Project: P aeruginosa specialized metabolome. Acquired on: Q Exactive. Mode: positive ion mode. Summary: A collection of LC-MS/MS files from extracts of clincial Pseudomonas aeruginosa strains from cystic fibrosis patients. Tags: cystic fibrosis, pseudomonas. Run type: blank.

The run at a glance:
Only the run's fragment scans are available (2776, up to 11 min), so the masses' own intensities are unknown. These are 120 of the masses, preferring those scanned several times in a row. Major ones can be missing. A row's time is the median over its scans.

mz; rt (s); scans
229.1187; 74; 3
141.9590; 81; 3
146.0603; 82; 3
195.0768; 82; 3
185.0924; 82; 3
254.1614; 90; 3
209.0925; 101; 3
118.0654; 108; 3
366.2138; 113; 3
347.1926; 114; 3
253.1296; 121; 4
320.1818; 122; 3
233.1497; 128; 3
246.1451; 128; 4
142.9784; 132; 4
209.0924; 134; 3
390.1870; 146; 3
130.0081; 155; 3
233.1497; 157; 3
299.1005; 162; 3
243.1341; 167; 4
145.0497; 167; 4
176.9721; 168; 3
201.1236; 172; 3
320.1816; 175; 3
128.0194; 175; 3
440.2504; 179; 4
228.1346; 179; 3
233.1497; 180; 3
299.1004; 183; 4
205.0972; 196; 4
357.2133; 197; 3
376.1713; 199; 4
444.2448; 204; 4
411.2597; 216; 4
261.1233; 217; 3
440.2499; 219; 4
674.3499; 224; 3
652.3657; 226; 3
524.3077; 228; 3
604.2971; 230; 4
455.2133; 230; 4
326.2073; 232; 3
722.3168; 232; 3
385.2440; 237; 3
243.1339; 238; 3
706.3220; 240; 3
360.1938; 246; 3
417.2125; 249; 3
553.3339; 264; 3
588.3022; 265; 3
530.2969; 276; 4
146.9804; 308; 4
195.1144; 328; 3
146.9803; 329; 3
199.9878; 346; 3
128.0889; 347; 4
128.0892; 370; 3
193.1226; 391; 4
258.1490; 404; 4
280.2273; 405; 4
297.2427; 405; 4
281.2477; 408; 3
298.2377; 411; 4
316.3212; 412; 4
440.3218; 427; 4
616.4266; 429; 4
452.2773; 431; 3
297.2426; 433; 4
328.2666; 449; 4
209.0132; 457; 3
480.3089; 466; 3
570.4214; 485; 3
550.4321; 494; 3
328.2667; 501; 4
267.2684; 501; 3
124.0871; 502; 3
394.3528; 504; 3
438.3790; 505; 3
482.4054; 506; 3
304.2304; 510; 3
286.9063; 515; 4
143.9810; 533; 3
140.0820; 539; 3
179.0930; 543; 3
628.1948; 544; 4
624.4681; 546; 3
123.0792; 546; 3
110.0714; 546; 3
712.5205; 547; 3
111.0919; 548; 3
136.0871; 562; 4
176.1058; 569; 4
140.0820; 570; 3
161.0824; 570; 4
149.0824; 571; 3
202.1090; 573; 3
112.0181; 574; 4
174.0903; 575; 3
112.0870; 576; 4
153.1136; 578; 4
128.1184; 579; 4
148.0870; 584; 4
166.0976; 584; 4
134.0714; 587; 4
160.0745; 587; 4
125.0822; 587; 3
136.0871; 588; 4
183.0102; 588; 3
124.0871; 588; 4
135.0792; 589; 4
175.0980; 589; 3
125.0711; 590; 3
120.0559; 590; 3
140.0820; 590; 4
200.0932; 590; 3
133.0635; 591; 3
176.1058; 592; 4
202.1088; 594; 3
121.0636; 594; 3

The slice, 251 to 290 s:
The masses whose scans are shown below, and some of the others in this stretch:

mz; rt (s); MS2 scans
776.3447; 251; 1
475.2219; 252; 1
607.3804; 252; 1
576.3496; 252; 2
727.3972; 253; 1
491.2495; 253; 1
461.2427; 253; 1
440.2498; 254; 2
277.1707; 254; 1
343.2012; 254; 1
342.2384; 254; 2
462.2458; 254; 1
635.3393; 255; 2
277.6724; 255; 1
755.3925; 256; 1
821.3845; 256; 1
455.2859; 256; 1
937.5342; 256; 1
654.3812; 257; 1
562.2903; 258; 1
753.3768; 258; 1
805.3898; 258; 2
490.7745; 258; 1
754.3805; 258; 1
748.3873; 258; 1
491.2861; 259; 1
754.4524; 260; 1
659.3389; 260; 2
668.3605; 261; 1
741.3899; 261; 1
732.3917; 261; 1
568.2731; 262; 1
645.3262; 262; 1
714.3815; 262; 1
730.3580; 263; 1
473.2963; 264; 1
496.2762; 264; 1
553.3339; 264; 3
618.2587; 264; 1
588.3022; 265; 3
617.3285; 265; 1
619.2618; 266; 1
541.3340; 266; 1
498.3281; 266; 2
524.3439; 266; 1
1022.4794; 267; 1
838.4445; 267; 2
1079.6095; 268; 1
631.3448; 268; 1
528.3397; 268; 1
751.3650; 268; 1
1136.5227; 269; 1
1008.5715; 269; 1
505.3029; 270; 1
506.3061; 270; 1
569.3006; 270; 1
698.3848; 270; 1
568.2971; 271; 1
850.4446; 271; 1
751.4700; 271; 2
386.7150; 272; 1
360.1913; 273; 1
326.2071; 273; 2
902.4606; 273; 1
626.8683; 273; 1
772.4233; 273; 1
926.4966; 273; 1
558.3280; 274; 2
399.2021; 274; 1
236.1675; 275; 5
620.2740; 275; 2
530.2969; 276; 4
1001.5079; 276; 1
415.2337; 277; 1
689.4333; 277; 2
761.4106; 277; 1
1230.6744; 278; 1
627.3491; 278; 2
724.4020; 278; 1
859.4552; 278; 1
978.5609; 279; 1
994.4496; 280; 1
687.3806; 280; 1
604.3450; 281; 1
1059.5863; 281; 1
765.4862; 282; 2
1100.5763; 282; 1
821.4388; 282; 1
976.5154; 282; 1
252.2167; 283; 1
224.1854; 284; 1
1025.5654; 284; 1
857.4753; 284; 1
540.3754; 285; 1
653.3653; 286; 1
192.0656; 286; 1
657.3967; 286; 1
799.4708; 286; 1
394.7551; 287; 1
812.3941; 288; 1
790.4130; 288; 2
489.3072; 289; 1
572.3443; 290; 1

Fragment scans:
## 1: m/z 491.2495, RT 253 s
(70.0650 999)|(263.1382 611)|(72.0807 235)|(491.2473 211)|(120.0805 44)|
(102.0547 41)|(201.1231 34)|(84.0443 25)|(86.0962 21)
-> Best ion formula, uncertain: C24H35N4O7+. A better scan would help confirm this.
Peak assignments: 70.0650 = C4H8N+; 72.0807 = C4H10N+; 102.0547 = C4H8NO2+; 120.0805 = C8H10N+; 263.1382 = C14H19N2O3+; 491.2473 = C24H35N4O7+ (precursor)

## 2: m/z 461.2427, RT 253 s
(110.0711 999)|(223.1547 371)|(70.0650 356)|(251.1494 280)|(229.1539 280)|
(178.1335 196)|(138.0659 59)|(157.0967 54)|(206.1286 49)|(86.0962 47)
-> Best ion formula, uncertain: C20H37N4O6S+. Class: Carboxylic acids and derivatives. A better scan would help confirm this.
Peak assignments: 70.0650 = C4H8N+; 86.0962 = C5H12N+; 110.0711 = C5H8N3+; 138.0659 = C6H8N3O+; 157.0967 = C7H13N2O2+; 178.1335 = C10H16N3+; 206.1286 = C11H16N3O+; 229.1539 = C11H21N2O3+

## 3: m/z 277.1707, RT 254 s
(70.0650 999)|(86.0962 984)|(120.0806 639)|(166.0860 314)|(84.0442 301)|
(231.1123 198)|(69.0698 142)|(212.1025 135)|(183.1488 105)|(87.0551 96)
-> Fragments with one fitting formula: 120.0806 C8H10N+, 87.0551 C3H7N2O+, 86.0962 C5H12N+, 84.0442 C4H6NO+, 70.0650 C4H8N+, 69.0698 C5H9+. Formula candidates: C19H21N2+, score 0.21. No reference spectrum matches.

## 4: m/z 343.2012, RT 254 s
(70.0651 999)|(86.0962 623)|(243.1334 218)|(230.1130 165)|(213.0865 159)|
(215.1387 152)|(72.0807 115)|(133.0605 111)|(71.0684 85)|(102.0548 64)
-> Fragments with one fitting formula: 102.0548 C4H8NO2+, 86.0962 C5H12N+, 72.0807 C4H10N+, 70.0651 C4H8N+. No confident formula. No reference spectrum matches.

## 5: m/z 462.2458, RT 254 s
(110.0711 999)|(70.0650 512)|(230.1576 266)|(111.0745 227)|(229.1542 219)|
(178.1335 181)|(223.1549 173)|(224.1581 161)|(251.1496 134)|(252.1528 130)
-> Best ion formula, uncertain: C20H37N4O6S+. The selected precursor is its M+1 isotope peak.

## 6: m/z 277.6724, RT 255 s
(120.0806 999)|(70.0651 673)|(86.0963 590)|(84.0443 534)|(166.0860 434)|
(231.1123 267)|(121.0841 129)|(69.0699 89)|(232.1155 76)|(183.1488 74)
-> Fragments with one fitting formula: 70.0651 C4H8N+, 69.0699 C5H9+. No confident formula. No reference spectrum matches.

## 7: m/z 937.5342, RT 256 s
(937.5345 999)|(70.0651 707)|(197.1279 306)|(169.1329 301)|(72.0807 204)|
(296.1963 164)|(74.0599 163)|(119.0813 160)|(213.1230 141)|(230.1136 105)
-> Best ion formula, uncertain: C43H73N10O13+.
Peak assignments: 70.0651 = C4H8N+; 72.0807 = C4H10N+; 74.0599 = C3H8NO+; 119.0813 = C4H11N2O2+; 169.1329 = C9H17N2O+; 197.1279 = C10H17N2O2+; 213.1230 = C10H17N2O3+; 230.1136 = C9H16N3O4+; 296.1963 = C15H26N3O3+; 937.5345 = C43H73N10O13+ (precursor)

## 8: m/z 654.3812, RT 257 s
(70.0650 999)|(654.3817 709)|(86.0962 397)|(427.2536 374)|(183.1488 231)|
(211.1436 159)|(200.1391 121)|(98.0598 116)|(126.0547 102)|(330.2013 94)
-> Tentatively CCC(C)C(NC(=O)C(N)CC(N)=O)C(=O)N1CCCC1C(=O)N1CCCC1C(=O)NC(CC(C)C)C(=O)NC(C(=O)O)C(C)O or a related isomer (C30H51N7O9, [M+H]+). Class: Polypeptides.
Peak assignments: 70.0650 = C4H8N+; 86.0962 = C5H12N+; 98.0598 = C5H8NO+; 126.0547 = C6H8NO2+; 183.1488 = C10H19N2O+; 200.1391 = C9H18N3O2+; 211.1436 = C11H19N2O2+; 330.2013 = C15H28N3O5+; 654.3817 = C30H52N7O9+ (precursor)

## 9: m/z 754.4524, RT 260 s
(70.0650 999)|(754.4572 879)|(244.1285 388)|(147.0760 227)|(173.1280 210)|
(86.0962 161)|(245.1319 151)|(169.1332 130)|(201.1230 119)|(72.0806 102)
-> Fragments with one fitting formula: 173.1280 C8H17N2O2+, 169.1332 C9H17N2O+, 147.0760 C5H11N2O3+, 86.0962 C5H12N+, 72.0806 C4H10N+, 70.0650 C4H8N+. No confident formula. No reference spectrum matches.

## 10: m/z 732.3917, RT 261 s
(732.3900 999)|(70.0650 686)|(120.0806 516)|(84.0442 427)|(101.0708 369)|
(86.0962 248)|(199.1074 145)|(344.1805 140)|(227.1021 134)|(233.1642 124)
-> Composition C35H54N7O10+; not identified further. Class: Carboxylic acids and derivatives.
Peak assignments: 70.0650 = C4H8N+; 84.0442 = C4H6NO+; 86.0962 = C5H12N+; 101.0708 = C4H9N2O+; 120.0806 = C8H10N+; 199.1074 = C9H15N2O3+; 227.1021 = C10H15N2O4+; 233.1642 = C14H21N2O+; 344.1805 = C15H26N3O6+; 732.3900 = C35H54N7O10+ (precursor)

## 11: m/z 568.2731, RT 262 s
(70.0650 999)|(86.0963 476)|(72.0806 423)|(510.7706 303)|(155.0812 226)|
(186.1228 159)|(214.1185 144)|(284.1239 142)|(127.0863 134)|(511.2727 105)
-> Best ion formula, uncertain: C24H38N7O9+. Another ion of the same compound would help confirm this.
Peak assignments: 70.0650 = C4H8N+; 72.0806 = C4H10N+; 86.0963 = C5H12N+; 127.0863 = C6H11N2O+; 155.0812 = C7H11N2O2+; 186.1228 = C8H16N3O2+; 214.1185 = C9H16N3O3+; 284.1239 = C12H18N3O5+

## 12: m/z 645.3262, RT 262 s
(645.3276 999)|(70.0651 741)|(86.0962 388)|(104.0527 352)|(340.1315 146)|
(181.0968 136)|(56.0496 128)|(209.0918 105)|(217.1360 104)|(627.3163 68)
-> Formula C30H42F2N10O2S ([M+H]+), rings plus double bonds: 14. No structure assigned.
Peak assignments: 56.0496 = C3H6N+; 70.0651 = C4H8N+; 86.0962 = C5H12N+; 104.0527 = C4H10NS+; 217.1360 = C10H21N2OS+; 627.3163 = C30H41F2N10OS+ (loss of H2O); 645.3276 = C30H43F2N10O2S+ (precursor)

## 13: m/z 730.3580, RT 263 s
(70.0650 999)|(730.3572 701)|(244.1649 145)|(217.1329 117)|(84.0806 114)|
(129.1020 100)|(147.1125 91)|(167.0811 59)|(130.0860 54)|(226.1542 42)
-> Composition C35H52N7O8S+; not identified further. Class: Polypeptides.
Peak assignments: 70.0650 = C4H8N+; 84.0806 = C5H10N+; 129.1020 = C6H13N2O+; 130.0860 = C6H12NO2+; 147.1125 = C6H15N2O2+; 167.0811 = C8H11N2O2+; 217.1329 = C13H17N2O+; 226.1542 = C11H20N3O2+; 244.1649 = C11H22N3O3+; 730.3572 = C35H52N7O8S+ (precursor)

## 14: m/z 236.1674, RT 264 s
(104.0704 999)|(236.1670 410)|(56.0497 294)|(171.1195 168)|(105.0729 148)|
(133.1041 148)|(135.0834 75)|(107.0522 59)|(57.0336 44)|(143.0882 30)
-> Fragments with one fitting formula: 104.0704 C4H10NO2+. Formula candidates: C11H26NO2S+, score 0.40. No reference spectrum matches.

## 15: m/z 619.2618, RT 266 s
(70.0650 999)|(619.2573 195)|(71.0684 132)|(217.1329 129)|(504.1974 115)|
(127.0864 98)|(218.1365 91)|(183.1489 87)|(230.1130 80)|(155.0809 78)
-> Best ion formula, uncertain: C29H40N5O8S+. The selected precursor is its M+1 isotope peak.

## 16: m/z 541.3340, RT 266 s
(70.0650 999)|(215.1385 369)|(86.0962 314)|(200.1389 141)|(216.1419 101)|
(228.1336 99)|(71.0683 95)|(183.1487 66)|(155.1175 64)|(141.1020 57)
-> Best ion formula, uncertain: C25H45N6O7+. A better scan would help confirm this.
Peak assignments: 70.0650 = C4H8N+; 86.0962 = C5H12N+; 141.1020 = C7H13N2O+; 155.1175 = C8H15N2O+; 183.1487 = C10H19N2O+; 200.1389 = C9H18N3O2+; 215.1385 = C10H19N2O3+; 228.1336 = C10H18N3O3+

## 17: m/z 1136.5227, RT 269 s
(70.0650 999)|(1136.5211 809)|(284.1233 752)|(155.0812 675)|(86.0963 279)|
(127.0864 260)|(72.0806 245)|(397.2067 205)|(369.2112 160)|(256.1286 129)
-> Fragments with one fitting formula: 155.0812 C7H11N2O2+, 127.0864 C6H11N2O+, 86.0963 C5H12N+, 72.0806 C4H10N+, 70.0650 C4H8N+. No confident formula. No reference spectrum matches.

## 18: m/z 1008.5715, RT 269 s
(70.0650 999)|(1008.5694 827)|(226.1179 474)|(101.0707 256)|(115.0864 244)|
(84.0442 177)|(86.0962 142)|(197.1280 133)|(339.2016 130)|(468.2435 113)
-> Ion C46H78N11O14+, likely [M+H]+ of C46H77N11O14; structure open.
Peak assignments: 70.0650 = C4H8N+; 84.0442 = C4H6NO+; 86.0962 = C5H12N+; 101.0707 = C4H9N2O+; 115.0864 = C5H11N2O+; 197.1280 = C10H17N2O2+; 226.1179 = C10H16N3O3+; 1008.5694 = C46H78N11O14+ (precursor)
Structure candidates for C46H77N11O14 [M+H]+, most likely first: CCC(C)C(NC(=O)C(CCC(=O)O)NC(=O)C(CC(C)C)NC(=O)C(CCC(N)=O)NC(=O)C1CCCN1C(=O)C(N)C(C)C)C(=O)NC(C(=O)N1CCCC1C(=O)NC(CC(N)=O)C(=O)O)C(C)C (0.27); not listed (0.73)

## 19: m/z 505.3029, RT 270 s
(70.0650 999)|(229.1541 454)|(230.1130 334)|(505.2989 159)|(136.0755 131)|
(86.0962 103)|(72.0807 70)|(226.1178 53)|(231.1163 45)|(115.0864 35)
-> Tentatively CCC(C)C(NC(=O)C1CCCN1C(=O)C(NC(=O)C(N)Cc1ccc(O)cc1)C(C)CC)C(=O)O or a related isomer (C26H40N4O6, [M+H]+). A better scan would help confirm this.
Peak assignments: 70.0650 = C4H8N+; 72.0807 = C4H10N+; 86.0962 = C5H12N+; 136.0755 = C8H10NO+; 226.1178 = C10H16N3O3+; 229.1541 = C11H21N2O3+; 230.1130 = C9H16N3O4+; 505.2989 = C26H41N4O6+ (precursor)

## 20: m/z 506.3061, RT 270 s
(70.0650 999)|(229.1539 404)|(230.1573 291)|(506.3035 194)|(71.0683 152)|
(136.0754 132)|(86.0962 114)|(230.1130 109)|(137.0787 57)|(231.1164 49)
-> Best ion formula, uncertain: C26H41N4O6+. The selected precursor is its M+1 isotope peak.

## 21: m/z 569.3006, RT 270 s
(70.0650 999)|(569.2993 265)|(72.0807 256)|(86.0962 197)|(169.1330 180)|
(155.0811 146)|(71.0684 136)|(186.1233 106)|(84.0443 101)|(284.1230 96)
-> Ion C26H42N5O9+, likely [M+H]+ of C26H41N5O9; structure open. Class: Polypeptides. The selected precursor is its M+1 isotope peak.

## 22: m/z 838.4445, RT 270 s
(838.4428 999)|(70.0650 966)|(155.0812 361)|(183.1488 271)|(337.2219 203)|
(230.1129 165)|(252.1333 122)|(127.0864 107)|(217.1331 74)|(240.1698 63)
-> Tentatively CCC(C)C(NC(=O)C1CCCN1C(=O)CNC(=O)C1CCCN1C(=O)C(Cc1ccccc1)NC(=O)C1CCCN1)C(=O)N1CCCC1C(=O)NC(CC(N)=O)C(=O)O or a related isomer (C41H59N9O10, [M+H]+). Class: Peptidomimetics.
Peak assignments: 70.0650 = C4H8N+; 127.0864 = C6H11N2O+; 155.0812 = C7H11N2O2+; 183.1488 = C10H19N2O+; 217.1331 = C13H17N2O+; 230.1129 = C9H16N3O4+; 240.1698 = C12H22N3O2+; 252.1333 = C12H18N3O3+; 337.2219 = C16H33O7+; 838.4428 = C41H60N9O10+ (precursor)
Structure candidates for C41H59N9O10 [M+H]+, most likely first: CCC(C)C(NC(=O)C1CCCN1C(=O)CNC(=O)C1CCCN1C(=O)C(Cc1ccccc1)NC(=O)C1CCCN1)C(=O)N1CCCC1C(=O)NC(CC(N)=O)C(=O)O (0.42); CC(C)CC(NC(=O)C1CCCN1C(=O)CNC(=O)C1CCCN1C(=O)C(Cc1ccccc1)NC(=O)C1CCCN1)C(=O)N1CCCC1C(=O)NC(CC(N)=O)C(=O)O (in silico) (0.03); not listed (0.55)

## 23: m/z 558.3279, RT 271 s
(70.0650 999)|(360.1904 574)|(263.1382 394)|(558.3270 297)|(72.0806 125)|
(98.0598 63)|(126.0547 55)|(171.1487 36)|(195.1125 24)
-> [M+H]+ of C29H43N5O6; probably CC(C)C(N)C(=O)NC(C(=O)N1CCCC1C(=O)N1CCCC1C(=O)NC(Cc1ccccc1)C(=O)O)C(C)C or a near isomer. Class: Polypeptides.
Peak assignments: 70.0650 = C4H8N+; 72.0806 = C4H10N+; 98.0598 = C5H8NO+; 126.0547 = C6H8NO2+; 263.1382 = C14H19N2O3+; 360.1904 = C19H26N3O4+ (loss of C10H18N2O2); 558.3270 = C29H44N5O6+ (precursor)

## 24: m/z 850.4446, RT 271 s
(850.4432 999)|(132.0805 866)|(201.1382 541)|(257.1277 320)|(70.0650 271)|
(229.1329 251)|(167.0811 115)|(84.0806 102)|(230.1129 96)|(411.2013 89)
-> Best ion formula, uncertain: C42H60N9O10+.
Peak assignments: 70.0650 = C4H8N+; 84.0806 = C5H10N+; 132.0805 = C9H10N+; 167.0811 = C8H11N2O2+; 201.1382 = C13H17N2+; 229.1329 = C14H17N2O+; 230.1129 = C9H16N3O4+; 257.1277 = C15H17N2O2+; 850.4432 = C42H60N9O10+ (precursor)

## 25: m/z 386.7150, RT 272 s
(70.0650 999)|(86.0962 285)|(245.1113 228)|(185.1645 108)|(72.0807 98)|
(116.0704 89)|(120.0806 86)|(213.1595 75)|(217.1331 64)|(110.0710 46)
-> Fragments with one fitting formula: 120.0806 C8H10N+, 116.0704 C5H10NO2+, 86.0962 C5H12N+, 72.0807 C4H10N+, 70.0650 C4H8N+. No confident formula. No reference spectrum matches.

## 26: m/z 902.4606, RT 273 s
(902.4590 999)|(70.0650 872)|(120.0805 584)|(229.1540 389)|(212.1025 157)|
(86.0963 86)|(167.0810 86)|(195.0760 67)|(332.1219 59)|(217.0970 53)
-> Tentatively CCC(C)C(NC(=O)C1CCCN1C(=O)C(CC(N)=O)NC(=O)C1CCCN1C(=O)C(NC(=O)C(CC(=O)O)NC(=O)C(CO)NC(=O)C(N)Cc1ccccc1)C(C)CC)C(=O)O or a related isomer (C42H63N9O13, [M+H]+). Class: Peptidomimetics.
Peak assignments: 70.0650 = C4H8N+; 86.0963 = C5H12N+; 120.0805 = C8H10N+; 167.0810 = C8H11N2O2+; 195.0760 = C9H11N2O3+; 212.1025 = C9H14N3O3+; 217.0970 = C12H13N2O2+; 229.1540 = C11H21N2O3+; 332.1219 = C12H14N9O3+; 902.4590 = C42H64N9O13+ (precursor)
Structure candidates for C42H63N9O13 [M+H]+, most likely first: CCC(C)C(NC(=O)C1CCCN1C(=O)C(CC(N)=O)NC(=O)C1CCCN1C(=O)C(NC(=O)C(CC(=O)O)NC(=O)C(CO)NC(=O)C(N)Cc1ccccc1)C(C)CC)C(=O)O (0.28); CCC(C)C(NC(=O)C(CC(=O)O)NC(=O)C(CO)NC(=O)C(N)Cc1ccccc1)C(=O)N1CCCC1C(=O)NC(CC(N)=O)C(=O)N1CCCC1C(=O)NC(CC(C)C)C(=O)O (in silico) (0.03); not listed (0.69)

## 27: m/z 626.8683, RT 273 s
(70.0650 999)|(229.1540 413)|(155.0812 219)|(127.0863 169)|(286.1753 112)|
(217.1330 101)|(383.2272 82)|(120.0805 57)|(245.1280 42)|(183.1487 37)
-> Fragments with one fitting formula: 155.0812 C7H11N2O2+, 127.0863 C6H11N2O+, 120.0805 C8H10N+, 70.0650 C4H8N+. No confident formula. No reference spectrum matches.

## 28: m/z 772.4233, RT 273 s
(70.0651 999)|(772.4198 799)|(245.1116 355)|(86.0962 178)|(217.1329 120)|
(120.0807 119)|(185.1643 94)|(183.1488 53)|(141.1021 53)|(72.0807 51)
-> Ion C38H58N7O10+, likely [M+H]+ of C38H57N7O10; structure open.
Peak assignments: 70.0651 = C4H8N+; 72.0807 = C4H10N+; 86.0962 = C5H12N+; 120.0807 = C8H10N+; 141.1021 = C7H13N2O+; 183.1488 = C10H19N2O+; 185.1643 = C10H21N2O+; 217.1329 = C13H17N2O+; 245.1116 = C8H15N5O4+•; 772.4198 = C38H58N7O10+ (precursor)
Structure candidates for C38H57N7O10 [M+H]+, most likely first: CC(C)CC(N)C(=O)NC(C(=O)NC(C)C(=O)N1CCCC1C(=O)NC(Cc1ccccc1)C(=O)N1CCCC1C(=O)NC(CCC(=O)O)C(=O)O)C(C)C (in silico) (0.13); not listed (0.87)

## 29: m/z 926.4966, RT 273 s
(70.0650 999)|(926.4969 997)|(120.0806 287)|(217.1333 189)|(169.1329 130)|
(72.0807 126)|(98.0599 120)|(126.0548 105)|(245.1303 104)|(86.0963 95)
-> Tentatively CCC(C)C(NC(=O)C(Cc1ccccc1)NC(=O)C1CCCN1C(=O)C1CCCN1C(=O)C(N)C(C)C)C(=O)NC(CCC(N)=O)C(=O)N1CCCC1C(=O)NC(CCC(=O)O)C(=O)O or a related isomer (C45H67N9O12, [M+H]+).
Peak assignments: 70.0650 = C4H8N+; 72.0807 = C4H10N+; 86.0963 = C5H12N+; 98.0599 = C5H8NO+; 120.0806 = C8H10N+; 126.0548 = C6H8NO2+; 169.1329 = C9H17N2O+; 217.1333 = C13H17N2O+; 926.4969 = C45H68N9O12+ (precursor)
Structure candidates for C45H67N9O12 [M+H]+, most likely first: CCC(C)C(NC(=O)C(Cc1ccccc1)NC(=O)C1CCCN1C(=O)C1CCCN1C(=O)C(N)C(C)C)C(=O)NC(CCC(N)=O)C(=O)N1CCCC1C(=O)NC(CCC(=O)O)C(=O)O (0.15); CC(C)CC(NC(=O)C(Cc1ccccc1)NC(=O)C1CCCN1C(=O)C1CCCN1C(=O)C(N)C(C)C)C(=O)NC(CCC(N)=O)C(=O)N1CCCC1C(=O)NC(CCC(=O)O)C(=O)O (in silico) (0.04); not listed (0.81)

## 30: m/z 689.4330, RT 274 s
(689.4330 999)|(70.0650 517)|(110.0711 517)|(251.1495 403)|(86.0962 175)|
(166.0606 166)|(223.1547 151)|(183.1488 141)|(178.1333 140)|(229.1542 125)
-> Tentatively CC(C)CC(N)C(=O)NC(Cc1cnc[nH]1)C(=O)NC(CC(C)C)C(=O)N1CCCC1C(=O)NC(CC(C)C)C(=O)N1CCCC1C(=O)O or a related isomer (C34H56N8O7, [M+H]+). Class: Polypeptides.
Peak assignments: 70.0650 = C4H8N+; 86.0962 = C5H12N+; 110.0711 = C5H8N3+; 166.0606 = C7H8N3O2+; 178.1333 = C10H16N3+; 183.1488 = C10H19N2O+; 229.1542 = C11H21N2O3+; 689.4330 = C34H57N8O7+ (precursor)

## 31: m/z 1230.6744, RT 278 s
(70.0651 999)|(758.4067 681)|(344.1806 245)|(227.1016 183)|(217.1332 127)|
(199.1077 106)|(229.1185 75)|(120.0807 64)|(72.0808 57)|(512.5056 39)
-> Fragments with one fitting formula: 120.0807 C8H10N+, 72.0808 C4H10N+, 70.0651 C4H8N+. No confident formula. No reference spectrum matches.

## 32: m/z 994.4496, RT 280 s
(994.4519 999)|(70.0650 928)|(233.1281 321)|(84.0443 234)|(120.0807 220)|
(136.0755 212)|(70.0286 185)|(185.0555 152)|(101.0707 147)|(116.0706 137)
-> Fragments with one fitting formula: 136.0755 C8H10NO+, 120.0807 C8H10N+, 116.0706 C5H10NO2+, 101.0707 C4H9N2O+, 84.0443 C4H6NO+, 70.0650 C4H8N+, 70.0286 C3H4NO+. No confident formula. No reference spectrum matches.

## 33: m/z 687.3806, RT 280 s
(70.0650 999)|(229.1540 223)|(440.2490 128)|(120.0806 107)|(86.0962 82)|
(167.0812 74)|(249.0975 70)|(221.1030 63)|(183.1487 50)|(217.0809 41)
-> Fragments with one fitting formula: 167.0812 C8H11N2O2+, 120.0806 C8H10N+, 86.0962 C5H12N+, 70.0650 C4H8N+. No confident formula. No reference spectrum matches.

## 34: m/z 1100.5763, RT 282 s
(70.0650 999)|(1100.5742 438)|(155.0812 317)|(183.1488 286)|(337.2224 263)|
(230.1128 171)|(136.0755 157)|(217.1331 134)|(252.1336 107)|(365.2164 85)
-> Tentatively CCC(C)C(NC(=O)C1CCCN1C(=O)CNC(=O)C1CCCN1C(=O)C(Cc1ccccc1)NC(=O)C1CCCN1C(=O)C(Cc1ccc(O)cc1)NC(=O)C(N)C(C)C)C(=O)N1CCCC1C(=O)NC(CC(N)=O)C(=O)O or a related isomer (C55H77N11O13, [M+H]+). Class: Carboxylic acids and derivatives.
Peak assignments: 70.0650 = C4H8N+; 136.0755 = C8H10NO+; 155.0812 = C7H11N2O2+; 183.1488 = C10H19N2O+; 217.1331 = C13H17N2O+; 230.1128 = C9H16N3O4+; 252.1336 = C12H18N3O3+; 1100.5742 = C55H78N11O13+ (precursor)

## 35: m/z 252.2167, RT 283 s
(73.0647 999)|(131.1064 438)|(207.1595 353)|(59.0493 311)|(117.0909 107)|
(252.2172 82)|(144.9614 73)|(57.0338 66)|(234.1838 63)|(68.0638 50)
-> Ion C12H30NO4+, likely [M+NH4]+ of C12H26O4; structure open. Class: Organooxygen compounds.
Peak assignments: 57.0338 = C3H5O+; 59.0493 = C3H7O+; 73.0647 = C4H9O+; 117.0909 = C6H13O2+; 131.1064 = C7H15O2+; 207.1595 = C10H23O4+ (loss of C2H7N); 252.2172 = C12H30NO4+ (precursor)
Structure candidates for C12H26O4 [M+NH4]+, most likely first: 2-[2-(2-ethoxypropoxy)propoxy]-1-methoxypropane, CCOC(C)COC(C)COC(C)COC (0.19); 1-ethoxy-2-[2-(2-methoxypropoxy)propoxy]propane, CCOCC(C)OCC(C)OCC(C)OC (0.19); not listed (0.62)

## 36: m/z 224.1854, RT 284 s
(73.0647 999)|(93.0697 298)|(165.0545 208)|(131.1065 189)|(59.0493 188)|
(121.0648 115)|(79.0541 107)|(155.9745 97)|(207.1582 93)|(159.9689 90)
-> Best ion formula, uncertain: C10H26NO4+.
Peak assignments: 59.0493 = C3H7O+; 73.0647 = C4H9O+; 79.0541 = C6H7+; 93.0697 = C7H9+; 131.1065 = C7H15O2+; 207.1582 = C10H23O4+ (loss of NH3)

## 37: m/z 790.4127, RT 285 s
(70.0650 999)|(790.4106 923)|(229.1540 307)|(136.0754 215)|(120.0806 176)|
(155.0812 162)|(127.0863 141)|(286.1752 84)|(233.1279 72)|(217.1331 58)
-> Tentatively CCC(C)C(NC(=O)C1CCCN1C(=O)CNC(=O)C1CCCN1C(=O)C(Cc1ccccc1)NC(=O)C1CCCN1C(=O)C(N)Cc1ccc(O)cc1)C(=O)O or a related isomer (C41H55N7O9, [M+H]+).
Peak assignments: 70.0650 = C4H8N+; 120.0806 = C8H10N+; 127.0863 = C6H11N2O+; 136.0754 = C8H10NO+; 155.0812 = C7H11N2O2+; 217.1331 = C13H17N2O+; 229.1540 = C11H21N2O3+; 233.1279 = C13H17N2O2+; 286.1752 = C13H24N3O4+; 790.4106 = C41H56N7O9+ (precursor)

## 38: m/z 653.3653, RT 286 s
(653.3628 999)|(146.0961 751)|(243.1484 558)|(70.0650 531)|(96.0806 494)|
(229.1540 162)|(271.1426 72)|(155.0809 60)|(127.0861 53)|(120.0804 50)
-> Best ion formula, uncertain: C34H49N6O7+. Another ion of the same compound would help confirm this.
Peak assignments: 70.0650 = C4H8N+; 96.0806 = C6H10N+; 120.0804 = C8H10N+; 127.0861 = C6H11N2O+; 146.0961 = C10H12N+; 155.0809 = C7H11N2O2+; 229.1540 = C11H21N2O3+; 243.1484 = C15H19N2O+; 653.3628 = C34H49N6O7+ (precursor)

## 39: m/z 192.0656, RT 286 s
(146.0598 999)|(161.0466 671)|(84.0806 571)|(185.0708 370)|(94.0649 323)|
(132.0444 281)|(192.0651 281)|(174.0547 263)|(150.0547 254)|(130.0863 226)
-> Ion C10H10NO3+, likely [M+H]+ of C10H9NO3; structure open.
Peak assignments: 94.0649 = C6H8N+ (loss of C4H2O3); 132.0444 = C8H6NO+ (loss of C2H4O2); 146.0598 = C9H8NO+ (loss of CH2O2); 150.0547 = C8H8NO2+ (loss of C2H2O); 161.0466 = C9H7NO2+•; 174.0547 = C10H8NO2+ (loss of H2O); 192.0651 = C10H10NO3+ (precursor)

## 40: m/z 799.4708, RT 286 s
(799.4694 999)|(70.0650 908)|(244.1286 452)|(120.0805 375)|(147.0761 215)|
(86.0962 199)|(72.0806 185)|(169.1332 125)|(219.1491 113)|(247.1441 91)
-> Best ion formula, uncertain: C40H63N8O9+.
Peak assignments: 70.0650 = C4H8N+; 72.0806 = C4H10N+; 86.0962 = C5H12N+; 120.0805 = C8H10N+; 147.0761 = C5H11N2O3+; 169.1332 = C9H17N2O+; 219.1491 = C13H19N2O+; 244.1286 = C10H18N3O4+; 247.1441 = C14H19N2O2+; 799.4694 = C40H63N8O9+ (precursor)

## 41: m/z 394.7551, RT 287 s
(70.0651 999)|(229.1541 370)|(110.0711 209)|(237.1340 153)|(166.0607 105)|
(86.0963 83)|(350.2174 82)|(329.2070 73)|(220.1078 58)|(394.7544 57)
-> Fragments with one fitting formula: 110.0711 C5H8N3+, 86.0963 C5H12N+, 70.0651 C4H8N+. No confident formula. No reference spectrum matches.

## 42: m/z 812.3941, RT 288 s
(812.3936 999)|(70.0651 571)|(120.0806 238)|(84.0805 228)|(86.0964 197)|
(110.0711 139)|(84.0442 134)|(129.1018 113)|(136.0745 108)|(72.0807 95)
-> Comes out with scan 37, and the two masses fit one molecule, C41H55N7O9, as [M+H]+ there and [M+Na]+ here. Tentatively CCC(C)C(NC(=O)C1CCCN1C(=O)CNC(=O)C1CCCN1C(=O)C(Cc1ccccc1)NC(=O)C1CCCN1C(=O)C(N)Cc1ccc(O)cc1)C(=O)O or a related isomer (C41H55N7O9, [M+Na]+). Another ion of the same compound would help confirm this.
Peak assignments: 70.0651 = C4H8N+; 72.0807 = C4H10N+; 84.0442 = C4H6NO+; 84.0805 = C5H10N+; 86.0964 = C5H12N+; 110.0711 = C5H8N3+; 120.0806 = C8H10N+; 129.1018 = C6H13N2O+; 136.0745 = C6H8N4+•; 812.3936 = C41H55N7NaO9+ (precursor)

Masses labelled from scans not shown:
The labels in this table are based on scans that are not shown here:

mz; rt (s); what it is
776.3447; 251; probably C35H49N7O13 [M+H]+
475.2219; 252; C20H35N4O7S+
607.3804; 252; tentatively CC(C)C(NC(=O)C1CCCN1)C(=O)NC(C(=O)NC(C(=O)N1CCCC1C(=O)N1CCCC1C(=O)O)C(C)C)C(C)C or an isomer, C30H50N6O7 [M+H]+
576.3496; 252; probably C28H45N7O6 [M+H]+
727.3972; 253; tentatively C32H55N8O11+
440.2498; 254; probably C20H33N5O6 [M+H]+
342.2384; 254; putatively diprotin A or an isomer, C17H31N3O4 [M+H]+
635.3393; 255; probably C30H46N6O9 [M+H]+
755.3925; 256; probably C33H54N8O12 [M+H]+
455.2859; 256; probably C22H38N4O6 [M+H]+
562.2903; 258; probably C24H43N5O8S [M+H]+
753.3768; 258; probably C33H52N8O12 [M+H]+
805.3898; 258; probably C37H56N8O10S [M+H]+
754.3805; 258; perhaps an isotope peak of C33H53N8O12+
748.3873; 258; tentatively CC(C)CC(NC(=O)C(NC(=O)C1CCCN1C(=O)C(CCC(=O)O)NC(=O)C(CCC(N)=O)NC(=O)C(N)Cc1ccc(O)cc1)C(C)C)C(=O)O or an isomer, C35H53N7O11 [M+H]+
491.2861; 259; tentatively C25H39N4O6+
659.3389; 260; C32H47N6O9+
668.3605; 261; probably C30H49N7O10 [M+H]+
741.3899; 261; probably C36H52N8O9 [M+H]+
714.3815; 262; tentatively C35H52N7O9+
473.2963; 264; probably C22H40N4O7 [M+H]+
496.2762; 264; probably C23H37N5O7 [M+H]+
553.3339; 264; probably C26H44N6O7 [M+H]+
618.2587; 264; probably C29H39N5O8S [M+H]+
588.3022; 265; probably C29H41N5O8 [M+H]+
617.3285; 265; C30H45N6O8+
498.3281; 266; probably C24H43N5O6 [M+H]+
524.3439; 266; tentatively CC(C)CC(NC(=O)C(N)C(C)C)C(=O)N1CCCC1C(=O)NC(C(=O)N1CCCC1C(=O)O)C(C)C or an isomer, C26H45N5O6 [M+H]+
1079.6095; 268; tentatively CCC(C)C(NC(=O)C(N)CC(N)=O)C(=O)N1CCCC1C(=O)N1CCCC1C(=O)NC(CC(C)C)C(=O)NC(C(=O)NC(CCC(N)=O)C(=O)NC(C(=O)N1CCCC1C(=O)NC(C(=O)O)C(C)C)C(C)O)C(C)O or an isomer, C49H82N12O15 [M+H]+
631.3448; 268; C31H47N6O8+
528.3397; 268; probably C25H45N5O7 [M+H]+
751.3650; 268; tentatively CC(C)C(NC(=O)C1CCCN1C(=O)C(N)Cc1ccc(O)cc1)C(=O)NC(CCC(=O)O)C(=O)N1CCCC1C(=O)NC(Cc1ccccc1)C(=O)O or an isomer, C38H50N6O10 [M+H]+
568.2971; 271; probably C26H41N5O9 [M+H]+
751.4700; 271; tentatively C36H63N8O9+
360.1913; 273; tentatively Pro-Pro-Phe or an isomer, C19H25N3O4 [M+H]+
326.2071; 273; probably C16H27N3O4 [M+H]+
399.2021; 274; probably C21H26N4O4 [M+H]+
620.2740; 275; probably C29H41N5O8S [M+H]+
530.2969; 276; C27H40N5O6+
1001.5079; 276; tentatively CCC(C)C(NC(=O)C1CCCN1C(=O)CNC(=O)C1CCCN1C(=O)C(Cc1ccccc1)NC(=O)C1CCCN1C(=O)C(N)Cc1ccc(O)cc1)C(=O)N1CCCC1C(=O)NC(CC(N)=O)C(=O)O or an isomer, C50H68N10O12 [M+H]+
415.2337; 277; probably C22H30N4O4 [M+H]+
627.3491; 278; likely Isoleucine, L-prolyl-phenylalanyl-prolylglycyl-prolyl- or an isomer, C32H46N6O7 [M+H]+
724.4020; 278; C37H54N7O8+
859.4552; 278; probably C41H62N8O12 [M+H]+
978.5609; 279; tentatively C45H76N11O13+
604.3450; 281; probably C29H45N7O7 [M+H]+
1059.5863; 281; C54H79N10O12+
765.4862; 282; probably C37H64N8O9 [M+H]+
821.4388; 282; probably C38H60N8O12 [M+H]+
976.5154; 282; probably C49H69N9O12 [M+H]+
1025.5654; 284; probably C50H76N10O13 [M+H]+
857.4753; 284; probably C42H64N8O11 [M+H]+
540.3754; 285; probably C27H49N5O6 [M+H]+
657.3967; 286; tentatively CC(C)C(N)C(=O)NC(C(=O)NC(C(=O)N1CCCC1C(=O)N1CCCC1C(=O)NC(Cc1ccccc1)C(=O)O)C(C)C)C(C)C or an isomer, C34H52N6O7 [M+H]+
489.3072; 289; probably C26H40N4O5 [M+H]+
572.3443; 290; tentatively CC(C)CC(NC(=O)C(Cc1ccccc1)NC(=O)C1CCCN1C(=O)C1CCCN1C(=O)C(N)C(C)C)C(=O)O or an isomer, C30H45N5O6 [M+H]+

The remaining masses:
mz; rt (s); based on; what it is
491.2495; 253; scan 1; tentatively C24H35N4O7+
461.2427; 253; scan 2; tentatively C20H37N4O6S+
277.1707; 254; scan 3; unassigned
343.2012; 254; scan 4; unassigned
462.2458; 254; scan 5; perhaps an isotope peak of C20H37N4O6S+
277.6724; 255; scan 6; unassigned
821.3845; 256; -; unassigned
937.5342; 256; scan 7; tentatively C43H73N10O13+
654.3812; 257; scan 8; tentatively CCC(C)C(NC(=O)C(N)CC(N)=O)C(=O)N1CCCC1C(=O)N1CCCC1C(=O)NC(CC(C)C)C(=O)NC(C(=O)O)C(C)O or an isomer, C30H51N7O9 [M+H]+
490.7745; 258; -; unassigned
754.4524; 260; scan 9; unassigned
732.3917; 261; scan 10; C35H54N7O10+
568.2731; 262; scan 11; tentatively C24H38N7O9+
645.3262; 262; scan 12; probably C30H42F2N10O2S [M+H]+
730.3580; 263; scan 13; C35H52N7O8S+
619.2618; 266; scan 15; perhaps an isotope peak of C29H40N5O8S+
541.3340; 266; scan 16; tentatively C25H45N6O7+
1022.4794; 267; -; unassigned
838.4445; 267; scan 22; tentatively CCC(C)C(NC(=O)C1CCCN1C(=O)CNC(=O)C1CCCN1C(=O)C(Cc1ccccc1)NC(=O)C1CCCN1)C(=O)N1CCCC1C(=O)NC(CC(N)=O)C(=O)O or an isomer, C41H59N9O10 [M+H]+
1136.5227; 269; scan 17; unassigned
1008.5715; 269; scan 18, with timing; probably [2M+NH4]+ of the molecule that gives 496.2762 (C23H37N5O7)
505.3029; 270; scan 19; tentatively CCC(C)C(NC(=O)C1CCCN1C(=O)C(NC(=O)C(N)Cc1ccc(O)cc1)C(C)CC)C(=O)O or an isomer, C26H40N4O6 [M+H]+
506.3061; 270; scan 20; perhaps an isotope peak of C26H41N4O6+
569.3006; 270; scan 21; perhaps an isotope peak of C26H42N5O9+
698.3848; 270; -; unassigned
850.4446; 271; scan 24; tentatively C42H60N9O10+
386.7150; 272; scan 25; unassigned
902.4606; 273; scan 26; tentatively CCC(C)C(NC(=O)C1CCCN1C(=O)C(CC(N)=O)NC(=O)C1CCCN1C(=O)C(NC(=O)C(CC(=O)O)NC(=O)C(CO)NC(=O)C(N)Cc1ccccc1)C(C)CC)C(=O)O or an isomer, C42H63N9O13 [M+H]+
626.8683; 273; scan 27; unassigned
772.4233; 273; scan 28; probably C38H57N7O10 [M+H]+
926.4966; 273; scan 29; tentatively CCC(C)C(NC(=O)C(Cc1ccccc1)NC(=O)C1CCCN1C(=O)C1CCCN1C(=O)C(N)C(C)C)C(=O)NC(CCC(N)=O)C(=O)N1CCCC1C(=O)NC(CCC(=O)O)C(=O)O or an isomer, C45H67N9O12 [M+H]+
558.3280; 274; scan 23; likely CC(C)C(N)C(=O)NC(C(=O)N1CCCC1C(=O)N1CCCC1C(=O)NC(Cc1ccccc1)C(=O)O)C(C)C or an isomer, C29H43N5O6 [M+H]+
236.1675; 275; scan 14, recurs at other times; unassigned (perhaps background, or a peak's tail)
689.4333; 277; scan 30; tentatively CC(C)CC(N)C(=O)NC(Cc1cnc[nH]1)C(=O)NC(CC(C)C)C(=O)N1CCCC1C(=O)NC(CC(C)C)C(=O)N1CCCC1C(=O)O or an isomer, C34H56N8O7 [M+H]+
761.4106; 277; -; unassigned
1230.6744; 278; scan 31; unassigned
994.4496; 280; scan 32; unassigned
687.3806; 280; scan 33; unassigned
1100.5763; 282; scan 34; tentatively CCC(C)C(NC(=O)C1CCCN1C(=O)CNC(=O)C1CCCN1C(=O)C(Cc1ccccc1)NC(=O)C1CCCN1C(=O)C(Cc1ccc(O)cc1)NC(=O)C(N)C(C)C)C(=O)N1CCCC1C(=O)NC(CC(N)=O)C(=O)O or an isomer, C55H77N11O13 [M+H]+
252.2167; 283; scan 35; probably C12H26O4 [M+NH4]+
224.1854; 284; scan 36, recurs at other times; tentatively C10H26NO4+ (perhaps background, or a peak's tail)
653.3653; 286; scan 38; tentatively C34H49N6O7+
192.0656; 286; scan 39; probably C10H9NO3 [M+H]+
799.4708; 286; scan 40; tentatively C40H63N8O9+
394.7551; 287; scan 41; unassigned
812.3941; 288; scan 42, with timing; probably [M+Na]+ of the molecule that gives 790.4130 (C41H55N7O9)
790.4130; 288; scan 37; tentatively CCC(C)C(NC(=O)C1CCCN1C(=O)CNC(=O)C1CCCN1C(=O)C(Cc1ccccc1)NC(=O)C1CCCN1C(=O)C(N)Cc1ccc(O)cc1)C(=O)O or an isomer, C41H55N7O9 [M+H]+

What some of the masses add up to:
- At 264 s, 2 masses probably come from one molecule, C23H37N5O7: 496.2762 [M+H]+ and 1008.5715 [2M+NH4]+.
- At 288 s, 2 masses probably come from one molecule, tentatively CCC(C)C(NC(=O)C1CCCN1C(=O)CNC(=O)C1CCCN1C(=O)C(Cc1ccccc1)NC(=O)C1CCCN1C(=O)C(N)Cc1ccc(O)cc1)C(=O)O or an isomer (C41H55N7O9): 790.4130 [M+H]+ and 812.3941 [M+Na]+.